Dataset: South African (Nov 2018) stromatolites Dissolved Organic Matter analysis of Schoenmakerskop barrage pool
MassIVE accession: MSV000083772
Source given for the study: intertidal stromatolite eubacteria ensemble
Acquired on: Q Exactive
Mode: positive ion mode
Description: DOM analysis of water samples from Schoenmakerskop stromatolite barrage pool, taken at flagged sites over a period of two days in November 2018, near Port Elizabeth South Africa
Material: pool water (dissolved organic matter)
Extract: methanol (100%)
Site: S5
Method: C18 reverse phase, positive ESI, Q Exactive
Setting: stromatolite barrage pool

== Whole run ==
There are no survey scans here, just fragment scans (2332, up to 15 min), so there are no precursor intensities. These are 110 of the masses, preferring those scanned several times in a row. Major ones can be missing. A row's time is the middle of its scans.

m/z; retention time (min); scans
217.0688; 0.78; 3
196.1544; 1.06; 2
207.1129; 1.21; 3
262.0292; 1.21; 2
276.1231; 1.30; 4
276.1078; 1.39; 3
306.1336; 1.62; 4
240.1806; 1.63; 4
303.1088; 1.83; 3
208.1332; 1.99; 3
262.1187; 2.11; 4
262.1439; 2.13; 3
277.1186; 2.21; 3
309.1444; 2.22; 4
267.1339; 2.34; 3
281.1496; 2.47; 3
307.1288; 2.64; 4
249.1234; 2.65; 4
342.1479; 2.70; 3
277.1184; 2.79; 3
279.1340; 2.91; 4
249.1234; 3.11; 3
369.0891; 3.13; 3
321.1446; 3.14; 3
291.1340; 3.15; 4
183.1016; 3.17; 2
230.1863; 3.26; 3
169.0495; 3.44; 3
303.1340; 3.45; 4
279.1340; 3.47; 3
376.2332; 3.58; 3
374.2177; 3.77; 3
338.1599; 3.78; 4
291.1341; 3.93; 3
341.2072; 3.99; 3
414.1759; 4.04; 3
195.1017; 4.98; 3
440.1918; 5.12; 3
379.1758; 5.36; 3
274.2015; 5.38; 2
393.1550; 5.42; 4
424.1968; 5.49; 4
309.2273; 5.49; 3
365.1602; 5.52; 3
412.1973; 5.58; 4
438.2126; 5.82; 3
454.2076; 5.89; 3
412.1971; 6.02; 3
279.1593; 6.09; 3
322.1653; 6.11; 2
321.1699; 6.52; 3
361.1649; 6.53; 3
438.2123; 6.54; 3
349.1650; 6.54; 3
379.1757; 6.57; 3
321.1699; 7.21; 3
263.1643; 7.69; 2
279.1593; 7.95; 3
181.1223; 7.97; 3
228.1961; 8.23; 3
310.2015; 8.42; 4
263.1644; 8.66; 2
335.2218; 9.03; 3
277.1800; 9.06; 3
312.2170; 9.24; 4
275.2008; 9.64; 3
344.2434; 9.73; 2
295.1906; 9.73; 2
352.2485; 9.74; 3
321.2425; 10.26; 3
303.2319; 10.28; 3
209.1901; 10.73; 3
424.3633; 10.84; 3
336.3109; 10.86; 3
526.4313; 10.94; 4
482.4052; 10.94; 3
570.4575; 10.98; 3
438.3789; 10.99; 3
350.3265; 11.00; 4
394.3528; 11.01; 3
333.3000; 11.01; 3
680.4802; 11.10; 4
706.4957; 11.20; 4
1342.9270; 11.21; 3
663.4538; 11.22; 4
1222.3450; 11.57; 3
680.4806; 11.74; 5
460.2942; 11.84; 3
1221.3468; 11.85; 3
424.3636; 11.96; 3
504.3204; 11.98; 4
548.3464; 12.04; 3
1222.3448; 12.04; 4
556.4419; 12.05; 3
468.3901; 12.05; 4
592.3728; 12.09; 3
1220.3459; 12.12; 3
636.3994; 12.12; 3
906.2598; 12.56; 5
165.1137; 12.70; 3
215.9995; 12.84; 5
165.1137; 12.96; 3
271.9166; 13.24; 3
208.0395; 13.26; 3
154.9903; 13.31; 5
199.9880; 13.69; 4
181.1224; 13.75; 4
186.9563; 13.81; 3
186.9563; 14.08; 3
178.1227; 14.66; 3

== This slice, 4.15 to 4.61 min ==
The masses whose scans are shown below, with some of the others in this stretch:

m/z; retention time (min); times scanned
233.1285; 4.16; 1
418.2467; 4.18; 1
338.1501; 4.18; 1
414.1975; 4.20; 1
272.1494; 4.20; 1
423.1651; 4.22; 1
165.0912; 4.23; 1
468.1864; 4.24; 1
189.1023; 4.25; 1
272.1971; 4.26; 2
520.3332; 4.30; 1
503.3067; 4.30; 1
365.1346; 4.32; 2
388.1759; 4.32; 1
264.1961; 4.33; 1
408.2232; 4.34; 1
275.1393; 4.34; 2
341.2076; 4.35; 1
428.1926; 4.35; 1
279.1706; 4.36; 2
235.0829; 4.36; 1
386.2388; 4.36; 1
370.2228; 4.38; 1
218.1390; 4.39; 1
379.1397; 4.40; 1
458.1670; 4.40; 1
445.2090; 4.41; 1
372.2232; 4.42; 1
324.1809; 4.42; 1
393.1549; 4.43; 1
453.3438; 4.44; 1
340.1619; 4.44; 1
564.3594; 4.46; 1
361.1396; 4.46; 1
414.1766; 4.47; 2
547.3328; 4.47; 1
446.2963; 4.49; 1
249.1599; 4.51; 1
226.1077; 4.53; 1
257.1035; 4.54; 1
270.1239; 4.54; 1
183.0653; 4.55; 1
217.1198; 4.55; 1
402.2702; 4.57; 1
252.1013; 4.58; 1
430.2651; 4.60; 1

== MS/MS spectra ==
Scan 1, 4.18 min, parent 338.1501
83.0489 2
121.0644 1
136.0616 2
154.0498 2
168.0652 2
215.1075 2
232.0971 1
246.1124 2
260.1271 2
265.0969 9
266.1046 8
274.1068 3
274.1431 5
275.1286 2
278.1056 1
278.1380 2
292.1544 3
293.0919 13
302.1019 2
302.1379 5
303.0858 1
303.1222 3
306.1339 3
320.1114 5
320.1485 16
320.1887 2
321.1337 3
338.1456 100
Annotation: Neutral losses: C2H7N to 293.0919. Small ions: 168.0652 C8H10NO3+, 154.0498 C7H8NO3+, 136.0616 C5H6N5+, 121.0644 C8H9O+, 83.0489 C5H7O+. No formula scored well. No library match.

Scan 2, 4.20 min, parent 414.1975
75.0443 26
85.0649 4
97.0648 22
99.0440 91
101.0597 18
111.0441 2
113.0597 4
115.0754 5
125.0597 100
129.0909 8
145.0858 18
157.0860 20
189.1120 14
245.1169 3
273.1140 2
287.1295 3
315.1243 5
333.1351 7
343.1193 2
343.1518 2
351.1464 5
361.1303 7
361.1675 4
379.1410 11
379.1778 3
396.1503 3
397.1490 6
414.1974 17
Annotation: Likely formula C16H28O11 ([M+NH4]+, ion C16H32NO11+).
Assigned peaks:
m/z 414.1974 C16H32NO11+ precursor
m/z 189.1120 C9H17O4+
m/z 157.0860 C8H13O3+
m/z 145.0858 C7H13O3+
m/z 129.0909 C7H13O2+
m/z 125.0597 C7H9O2+
m/z 115.0754 C6H11O2+
m/z 113.0597 C6H9O2+
m/z 101.0597 C5H9O2+
m/z 99.0440 C5H7O2+
m/z 97.0648 C6H9O+
m/z 85.0649 C5H9O+
m/z 75.0443 C3H7O2+

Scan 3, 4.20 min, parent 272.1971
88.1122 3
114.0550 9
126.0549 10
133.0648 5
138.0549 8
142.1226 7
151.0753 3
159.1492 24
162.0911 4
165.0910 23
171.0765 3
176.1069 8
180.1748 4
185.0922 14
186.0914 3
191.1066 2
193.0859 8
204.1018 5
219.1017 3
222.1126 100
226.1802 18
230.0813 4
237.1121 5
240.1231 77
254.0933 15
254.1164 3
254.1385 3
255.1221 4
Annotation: Best ion formula, uncertain: C13H26N3O3+. A better scan would help confirm this. Some main peaks are unassigned, so the spectrum may be mixed.

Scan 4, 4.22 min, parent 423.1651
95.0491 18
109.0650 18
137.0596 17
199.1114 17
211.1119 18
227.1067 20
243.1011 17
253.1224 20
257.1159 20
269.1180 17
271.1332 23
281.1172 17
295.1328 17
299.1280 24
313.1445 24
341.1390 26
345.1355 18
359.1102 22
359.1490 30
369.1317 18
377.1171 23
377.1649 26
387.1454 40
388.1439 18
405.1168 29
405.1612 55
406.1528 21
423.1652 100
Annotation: Composition C21H27O9+; not identified further.
Assigned peaks:
m/z 423.1652 C21H27O9+ precursor
m/z 359.1490 C20H23O6+ loss of CH2O2 + H2O
m/z 341.1390 C20H21O5+
m/z 299.1280 C18H19O4+
m/z 295.1328 C19H19O3+
m/z 281.1172 C18H17O3+
m/z 271.1332 C17H19O3+
m/z 269.1180 C17H17O3+
m/z 253.1224 C17H17O2+
m/z 243.1011 C15H15O3+
m/z 227.1067 C15H15O2+
m/z 211.1119 C15H15O+
m/z 199.1114 C14H15O+
m/z 137.0596 C8H9O2+
m/z 109.0650 C7H9O+
m/z 95.0491 C6H7O+

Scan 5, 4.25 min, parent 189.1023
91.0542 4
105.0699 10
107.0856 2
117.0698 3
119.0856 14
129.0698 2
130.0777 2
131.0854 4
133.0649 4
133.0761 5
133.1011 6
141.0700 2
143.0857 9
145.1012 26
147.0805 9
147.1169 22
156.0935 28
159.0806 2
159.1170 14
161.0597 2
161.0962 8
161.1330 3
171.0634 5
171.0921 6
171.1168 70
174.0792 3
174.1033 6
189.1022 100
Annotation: Best ion formula, uncertain: C11H13N2O+.

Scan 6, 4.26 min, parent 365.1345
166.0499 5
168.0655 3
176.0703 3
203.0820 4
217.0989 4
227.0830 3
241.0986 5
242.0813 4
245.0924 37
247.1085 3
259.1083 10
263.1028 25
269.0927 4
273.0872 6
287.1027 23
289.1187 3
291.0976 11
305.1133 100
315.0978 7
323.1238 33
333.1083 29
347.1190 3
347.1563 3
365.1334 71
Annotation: Likely formula C17H20N2O7 ([M+H]+, ion C17H21N2O7+).
Assigned peaks:
m/z 365.1334 C17H21N2O7+ precursor
m/z 333.1083 C16H17N2O6+ loss of CH4O
m/z 323.1238 C15H19N2O6+ loss of C2H2O
m/z 315.0978 C16H15N2O5+
m/z 305.1133 C15H17N2O5+ loss of C2H4O2
m/z 291.0976 C14H15N2O5+ loss of C3H6O2
m/z 287.1027 C15H15N2O4+ loss of C2H6O3
m/z 273.0872 C14H13N2O4+ loss of C3H8O3
m/z 269.0927 C15H13N2O3+
m/z 263.1028 C13H15N2O4+
m/z 259.1083 C14H15N2O3+
m/z 245.0924 C13H13N2O3+
m/z 203.0820 C11H11N2O2+
m/z 166.0499 C8H8NO3+

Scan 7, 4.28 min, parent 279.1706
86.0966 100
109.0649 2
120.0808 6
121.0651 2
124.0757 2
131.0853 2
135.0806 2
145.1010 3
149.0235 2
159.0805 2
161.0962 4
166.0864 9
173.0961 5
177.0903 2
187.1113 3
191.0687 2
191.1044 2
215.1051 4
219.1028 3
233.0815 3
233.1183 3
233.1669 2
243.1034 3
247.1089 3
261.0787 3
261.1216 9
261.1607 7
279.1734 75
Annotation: Ranked ion formulas (unconfirmed): C15H23N2O3+ 0.95. The first would be C15H22N2O3 as [M+H]+. Under C15H23N2O3+: assigned product ions: 261.1607 C15H21N2O2+, 173.0961 C12H13O+, 166.0864 C9H12NO2+, 120.0808 C8H10N+, 86.0966 C5H12N+. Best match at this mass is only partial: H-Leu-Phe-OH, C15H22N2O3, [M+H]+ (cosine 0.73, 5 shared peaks).

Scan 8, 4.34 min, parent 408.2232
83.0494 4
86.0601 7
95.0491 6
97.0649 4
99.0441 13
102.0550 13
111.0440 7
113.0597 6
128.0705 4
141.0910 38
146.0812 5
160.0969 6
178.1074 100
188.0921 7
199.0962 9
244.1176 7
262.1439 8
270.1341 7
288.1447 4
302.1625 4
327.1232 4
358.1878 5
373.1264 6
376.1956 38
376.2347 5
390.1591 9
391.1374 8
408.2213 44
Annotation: Best ion formula, uncertain: C18H34NO9+.
Assigned peaks:
m/z 408.2213 C18H34NO9+ precursor
m/z 376.1956 C17H30NO8+ loss of CH4O
m/z 288.1447 C13H22NO6+
m/z 262.1439 C15H20NO3+
m/z 244.1176 C11H18NO5+
m/z 199.0962 C10H15O4+
m/z 188.0921 C8H14NO4+
m/z 178.1074 C7H16NO4+
m/z 160.0969 C7H14NO3+
m/z 146.0812 C6H12NO3+
m/z 141.0910 C8H13O2+
m/z 128.0705 C6H10NO2+
m/z 113.0597 C6H9O2+
m/z 111.0440 C6H7O2+
m/z 102.0550 C4H8NO2+
m/z 99.0441 C5H7O2+
m/z 97.0649 C6H9O+
m/z 95.0491 C6H7O+
m/z 86.0601 C4H8NO+

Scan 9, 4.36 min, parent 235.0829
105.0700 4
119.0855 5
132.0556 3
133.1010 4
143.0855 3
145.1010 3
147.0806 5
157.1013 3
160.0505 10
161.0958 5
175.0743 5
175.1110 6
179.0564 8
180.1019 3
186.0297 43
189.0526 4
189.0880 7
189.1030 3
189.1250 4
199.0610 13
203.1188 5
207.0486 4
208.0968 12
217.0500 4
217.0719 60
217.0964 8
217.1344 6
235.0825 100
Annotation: [M+H]+ of C10H10N4O3; a weak lead is CCC(=O)c1cnc2[nH]c(=O)n(C)c(=O)c2n1 or something close to it.
Assigned peaks:
m/z 235.0825 C10H11N4O3+ precursor
m/z 217.0719 C10H9N4O2+ loss of H2O
m/z 199.0610 C10H7N4O+ loss of 2 H2O
m/z 179.0564 C7H7N4O2+ loss of C3H4O
m/z 160.0505 C8H6N3O+ loss of C2H5NO2
m/z 132.0556 C7H6N3+
m/z 105.0700 C8H9+
Candidates for C10H10N4O3 [M+H]+, with the chance of each:
CCC(=O)c1cnc2[nH]c(=O)n(C)c(=O)c2n1 (0.26)
other (0.74)

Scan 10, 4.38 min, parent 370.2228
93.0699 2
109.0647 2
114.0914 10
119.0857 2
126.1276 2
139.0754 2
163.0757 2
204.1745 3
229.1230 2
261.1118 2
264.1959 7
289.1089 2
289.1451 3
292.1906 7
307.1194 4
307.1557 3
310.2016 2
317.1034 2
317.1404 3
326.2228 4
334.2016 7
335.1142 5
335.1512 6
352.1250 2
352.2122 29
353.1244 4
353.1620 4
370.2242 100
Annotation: Best ion formula, uncertain: C19H32NO6+. The call may need more than this one scan.
Assigned peaks:
m/z 370.2242 C19H32NO6+ precursor
m/z 352.2122 C19H30NO5+ loss of H2O
m/z 334.2016 C19H28NO4+ loss of 2 H2O
m/z 310.2016 C17H28NO4+ loss of C2H4O2
m/z 292.1906 C17H26NO3+ loss of C2H6O3
m/z 264.1959 C16H26NO2+
m/z 204.1745 C14H22N+
m/z 163.0757 C10H11O2+
m/z 139.0754 C8H11O2+
m/z 119.0857 C9H11+
m/z 109.0647 C7H9O+
m/z 93.0699 C7H9+

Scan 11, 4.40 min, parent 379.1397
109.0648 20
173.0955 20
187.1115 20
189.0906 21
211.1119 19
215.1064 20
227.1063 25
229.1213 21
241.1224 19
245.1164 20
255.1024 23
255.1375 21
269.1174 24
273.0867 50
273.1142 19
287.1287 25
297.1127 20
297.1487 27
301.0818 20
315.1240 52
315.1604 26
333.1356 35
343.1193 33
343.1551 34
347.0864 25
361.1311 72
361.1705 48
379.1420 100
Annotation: Composition C19H23O8+; not identified further.

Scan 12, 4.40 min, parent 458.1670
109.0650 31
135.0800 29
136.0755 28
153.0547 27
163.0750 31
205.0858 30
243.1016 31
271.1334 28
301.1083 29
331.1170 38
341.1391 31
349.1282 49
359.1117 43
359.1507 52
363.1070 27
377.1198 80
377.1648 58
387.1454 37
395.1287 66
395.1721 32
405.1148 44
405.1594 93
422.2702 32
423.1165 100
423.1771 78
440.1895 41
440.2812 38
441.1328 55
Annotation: Small ions: 153.0547 C8H9O3+, 136.0755 C8H10NO+, 135.0800 C9H11O+, 109.0650 C7H9O+. No formula scored well. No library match.

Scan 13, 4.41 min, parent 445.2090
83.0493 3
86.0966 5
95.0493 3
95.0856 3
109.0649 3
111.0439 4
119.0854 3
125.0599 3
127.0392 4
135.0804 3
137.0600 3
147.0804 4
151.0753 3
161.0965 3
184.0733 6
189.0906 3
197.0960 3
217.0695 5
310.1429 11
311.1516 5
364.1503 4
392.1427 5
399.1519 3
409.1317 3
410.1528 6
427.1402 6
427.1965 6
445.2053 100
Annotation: Small ions: 151.0753 C9H11O2+, 137.0600 C8H9O2+, 135.0804 C9H11O+, 127.0392 C6H7O3+, 125.0599 C7H9O2+, 119.0854 C9H11+, 111.0439 C6H7O2+, 109.0649 C7H9O+, 95.0856 C7H11+, 95.0493 C6H7O+, 86.0966 C5H12N+, 83.0493 C5H7O+. No formula scored well. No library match.

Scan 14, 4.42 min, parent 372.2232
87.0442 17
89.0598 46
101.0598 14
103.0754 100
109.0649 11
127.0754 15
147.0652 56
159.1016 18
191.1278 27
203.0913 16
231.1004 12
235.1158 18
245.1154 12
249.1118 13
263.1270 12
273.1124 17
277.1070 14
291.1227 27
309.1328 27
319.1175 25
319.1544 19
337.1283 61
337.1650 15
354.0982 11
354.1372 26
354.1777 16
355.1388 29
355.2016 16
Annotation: Likely formula C15H30O9 ([M+NH4]+, ion C15H34NO9+).

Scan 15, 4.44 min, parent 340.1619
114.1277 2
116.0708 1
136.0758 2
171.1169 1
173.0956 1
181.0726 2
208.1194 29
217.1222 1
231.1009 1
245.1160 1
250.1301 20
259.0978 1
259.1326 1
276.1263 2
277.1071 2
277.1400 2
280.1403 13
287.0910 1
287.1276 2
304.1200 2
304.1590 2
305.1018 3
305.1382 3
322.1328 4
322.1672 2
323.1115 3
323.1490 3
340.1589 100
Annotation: Neutral losses: C2H4O2 to 280.1403, C5H8O4 to 208.1194. Small ions: 136.0758 C8H10NO+, 116.0708 C5H10NO2+, 114.1277 C7H16N+. No formula scored well. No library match.

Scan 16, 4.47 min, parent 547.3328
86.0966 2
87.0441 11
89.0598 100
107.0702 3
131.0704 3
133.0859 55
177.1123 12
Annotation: Likely dodecaethylene glycol, OCCOCCOCCOCCOCCOCCOCCOCCOCCOCCOCCOCCO (C24H50O13, [M+H]+). Likely class: Organooxygen compounds.
Assigned peaks:
m/z 177.1123 C8H17O4+ (piece *CCOCCOCCOCCO)
m/z 133.0859 C6H13O3+ (piece *CCOCCOCCO)
m/z 89.0598 C4H9O2+ (piece *CCOCCO)
m/z 87.0441 C4H7O2+
Candidates for C24H50O13 [M+H]+, with the chance of each:
dodecaethylene glycol, OCCOCCOCCOCCOCCOCCOCCOCCOCCOCCOCCOCCO (0.83)
other (0.17)

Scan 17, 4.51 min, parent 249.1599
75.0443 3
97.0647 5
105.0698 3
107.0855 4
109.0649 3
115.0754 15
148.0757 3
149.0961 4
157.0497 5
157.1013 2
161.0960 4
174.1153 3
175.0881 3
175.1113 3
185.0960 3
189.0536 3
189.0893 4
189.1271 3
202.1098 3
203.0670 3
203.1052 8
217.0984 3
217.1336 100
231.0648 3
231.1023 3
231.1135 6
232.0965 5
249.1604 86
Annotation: Likely formula C14H20N2O2 ([M+H]+, ion C14H21N2O2+).
Assigned peaks:
m/z 249.1604 C14H21N2O2+ precursor
m/z 217.1336 C13H17N2O+ loss of CH4O
m/z 161.0960 C11H13O+ loss of C3H8N2O
m/z 115.0754 C6H11O2+
m/z 97.0647 C6H9O+

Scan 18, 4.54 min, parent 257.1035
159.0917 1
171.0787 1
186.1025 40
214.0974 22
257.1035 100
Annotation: Likely Lumiflavin, Cc1cc2nc3c(O)nc(=O)nc-3n(C)c2cc1C (C13H12N4O2, [M+H]+). Likely class: Pteridines and derivatives.
Assigned peaks:
m/z 257.1035 C13H13N4O2+ precursor
m/z 214.0974 C12H12N3O+ loss of HNCO
m/z 186.1025 C11H12N3+ loss of C2HNO2
Candidates for C13H12N4O2 [M+H]+, with the chance of each:
Lumiflavin, Cc1cc2nc3c(O)nc(=O)nc-3n(C)c2cc1C (0.82)
other (0.18)

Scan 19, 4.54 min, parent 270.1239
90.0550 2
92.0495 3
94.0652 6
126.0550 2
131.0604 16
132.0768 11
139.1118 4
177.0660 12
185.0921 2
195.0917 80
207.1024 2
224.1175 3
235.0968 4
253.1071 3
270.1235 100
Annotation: Tentatively 2-(dianilinomethylideneamino)acetic acid, O=C(O)CN=C(Nc1ccccc1)Nc1ccccc1 (C15H15N3O2, [M+H]+). Likely class: Benzene and substituted derivatives.
Assigned peaks:
m/z 270.1235 C15H16N3O2+ precursor
m/z 195.0917 C13H11N2+ loss of C2H5NO2
m/z 177.0660 C9H9N2O2+ loss of C6H7N
m/z 132.0768 C4H10N3O2+
m/z 131.0604 C8H7N2+
m/z 94.0652 C6H8N+
Candidates for C15H15N3O2 [M+H]+, with the chance of each:
2-(dianilinomethylideneamino)acetic acid, O=C(O)CN=C(Nc1ccccc1)Nc1ccccc1 (0.66)
other (0.34)

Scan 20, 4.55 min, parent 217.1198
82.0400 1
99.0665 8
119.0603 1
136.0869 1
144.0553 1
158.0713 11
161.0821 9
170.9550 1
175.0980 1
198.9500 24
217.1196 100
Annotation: Composition C10H13N6+; not identified further.
Assigned peaks:
m/z 217.1196 C10H13N6+ precursor
m/z 161.0821 C8H9N4+ loss of C2H4N2
m/z 158.0713 C9H8N3+ loss of CH5N3
m/z 119.0603 C7H7N2+ loss of C3H6N4

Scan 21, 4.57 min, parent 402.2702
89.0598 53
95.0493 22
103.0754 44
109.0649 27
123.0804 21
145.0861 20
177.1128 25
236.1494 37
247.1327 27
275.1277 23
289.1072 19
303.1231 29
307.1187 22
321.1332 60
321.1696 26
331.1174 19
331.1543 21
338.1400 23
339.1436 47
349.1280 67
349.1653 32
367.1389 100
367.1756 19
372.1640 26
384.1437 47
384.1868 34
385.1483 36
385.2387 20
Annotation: Composition C17H40NO9+; not identified further. A better scan would help confirm this. Some main peaks are unassigned, so the spectrum may be mixed.

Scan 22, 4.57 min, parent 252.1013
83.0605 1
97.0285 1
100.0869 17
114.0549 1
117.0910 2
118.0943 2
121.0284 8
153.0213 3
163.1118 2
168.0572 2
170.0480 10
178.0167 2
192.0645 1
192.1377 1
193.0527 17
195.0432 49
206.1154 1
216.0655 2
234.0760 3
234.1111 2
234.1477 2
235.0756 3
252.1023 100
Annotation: Likely Cycloguanil, CC1(C)N=C(N)N=C(N)N1c1ccc(Cl)cc1 (C11H14ClN5, [M+H]+). Likely class: Triazines.
Assigned peaks:
m/z 252.1023 C11H15ClN5+ precursor
m/z 195.0432 C8H8ClN4+ loss of C3H7N
m/z 193.0527 C10H10ClN2+ loss of CH5N3
m/z 178.0167 C8H5ClN3+ loss of C3H10N2
m/z 170.0480 C7H9ClN3+ loss of C4H6N2
m/z 153.0213 C7H6ClN2+ loss of C4H9N3
m/z 100.0869 C4H10N3+
Candidates for C11H14ClN5 [M+H]+, with the chance of each:
Cycloguanil, CC1(C)N=C(N)N=C(N)N1c1ccc(Cl)cc1 (0.73)
1-(3-chlorophenyl)-6,6-dimethyl-1,3,5-triazine-2,4-diamine, CC1(C)N=C(N)N=C(N)N1c1cccc(Cl)c1 (0.11)
other (0.16)

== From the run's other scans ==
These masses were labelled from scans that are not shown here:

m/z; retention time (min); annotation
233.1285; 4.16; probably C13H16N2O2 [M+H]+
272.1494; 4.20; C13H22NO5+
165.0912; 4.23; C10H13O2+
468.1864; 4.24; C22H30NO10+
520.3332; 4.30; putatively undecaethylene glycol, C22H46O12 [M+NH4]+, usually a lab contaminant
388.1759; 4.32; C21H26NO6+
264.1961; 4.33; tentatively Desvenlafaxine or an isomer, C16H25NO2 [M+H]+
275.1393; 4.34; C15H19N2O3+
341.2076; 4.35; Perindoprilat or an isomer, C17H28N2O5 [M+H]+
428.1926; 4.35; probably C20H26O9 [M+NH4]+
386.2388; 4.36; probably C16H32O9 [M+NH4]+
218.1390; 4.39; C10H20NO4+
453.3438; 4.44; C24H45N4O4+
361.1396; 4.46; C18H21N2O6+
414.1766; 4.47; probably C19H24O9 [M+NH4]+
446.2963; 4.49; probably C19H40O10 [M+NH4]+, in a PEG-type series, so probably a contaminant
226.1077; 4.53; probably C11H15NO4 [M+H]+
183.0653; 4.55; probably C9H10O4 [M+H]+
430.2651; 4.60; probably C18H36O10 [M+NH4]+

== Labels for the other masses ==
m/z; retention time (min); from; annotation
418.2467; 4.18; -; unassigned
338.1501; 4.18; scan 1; unassigned
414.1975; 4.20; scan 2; probably C16H28O11 [M+NH4]+
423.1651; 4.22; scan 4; C21H27O9+
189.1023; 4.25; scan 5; tentatively C11H13N2O+
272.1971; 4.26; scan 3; tentatively C13H26N3O3+ (the spectrum may be mixed)
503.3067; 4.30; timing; probably [M+H]+ of the molecule that gives 520.3332 (putatively undecaethylene glycol), usually a lab contaminant
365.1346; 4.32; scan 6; probably C17H20N2O7 [M+H]+
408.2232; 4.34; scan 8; tentatively C18H34NO9+
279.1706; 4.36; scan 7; unassigned
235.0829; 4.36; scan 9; tentatively CCC(=O)c1cnc2[nH]c(=O)n(C)c(=O)c2n1 or an isomer, C10H10N4O3 [M+H]+
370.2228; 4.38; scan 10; tentatively C19H32NO6+
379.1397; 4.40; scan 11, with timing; probably [M+H-H2O]+ of the molecule that gives 414.1766 (C19H24O9)
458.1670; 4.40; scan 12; unassigned
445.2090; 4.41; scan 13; unassigned
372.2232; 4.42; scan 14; probably C15H30O9 [M+NH4]+
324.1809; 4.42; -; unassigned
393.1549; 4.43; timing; probably [M+H-H2O]+ of the molecule that gives 428.1926 (C20H26O9)
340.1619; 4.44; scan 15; unassigned
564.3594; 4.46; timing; probably [M+NH4]+ of the molecule that gives 547.3328 (likely dodecaethylene glycol), usually a lab contaminant
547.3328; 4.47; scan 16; likely dodecaethylene glycol, C24H50O13 [M+H]+, usually a lab contaminant
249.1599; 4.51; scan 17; probably C14H20N2O2 [M+H]+
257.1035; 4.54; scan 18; likely Lumiflavin, C13H12N4O2 [M+H]+
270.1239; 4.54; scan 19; tentatively 2-(dianilinomethylideneamino)acetic acid, C15H15N3O2 [M+H]+
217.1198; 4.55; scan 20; C10H13N6+
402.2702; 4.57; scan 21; probably C17H40NO9+ (the spectrum may be mixed), in a PEG-type series, so probably a contaminant
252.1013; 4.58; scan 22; likely Cycloguanil, C11H14ClN5 [M+H]+

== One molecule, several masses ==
- At 4.30 min, 2 masses probably come from one molecule, putatively undecaethylene glycol (C22H46O12), usually a lab contaminant: 520.3332 [M+NH4]+ and 503.3067 [M+H]+.
- At 4.35 min, 2 masses probably come from one molecule, C20H26O9: 428.1926 [M+NH4]+ and 393.1549 [M+H-H2O]+.
- At 4.47 min, 2 masses probably come from one molecule, C19H24O9: 414.1766 [M+NH4]+ and 379.1397 [M+H-H2O]+.
- At 4.47 min, 2 masses probably come from one molecule, likely dodecaethylene glycol (C24H50O13), usually a lab contaminant: 547.3328 [M+H]+ and 564.3594 [M+NH4]+.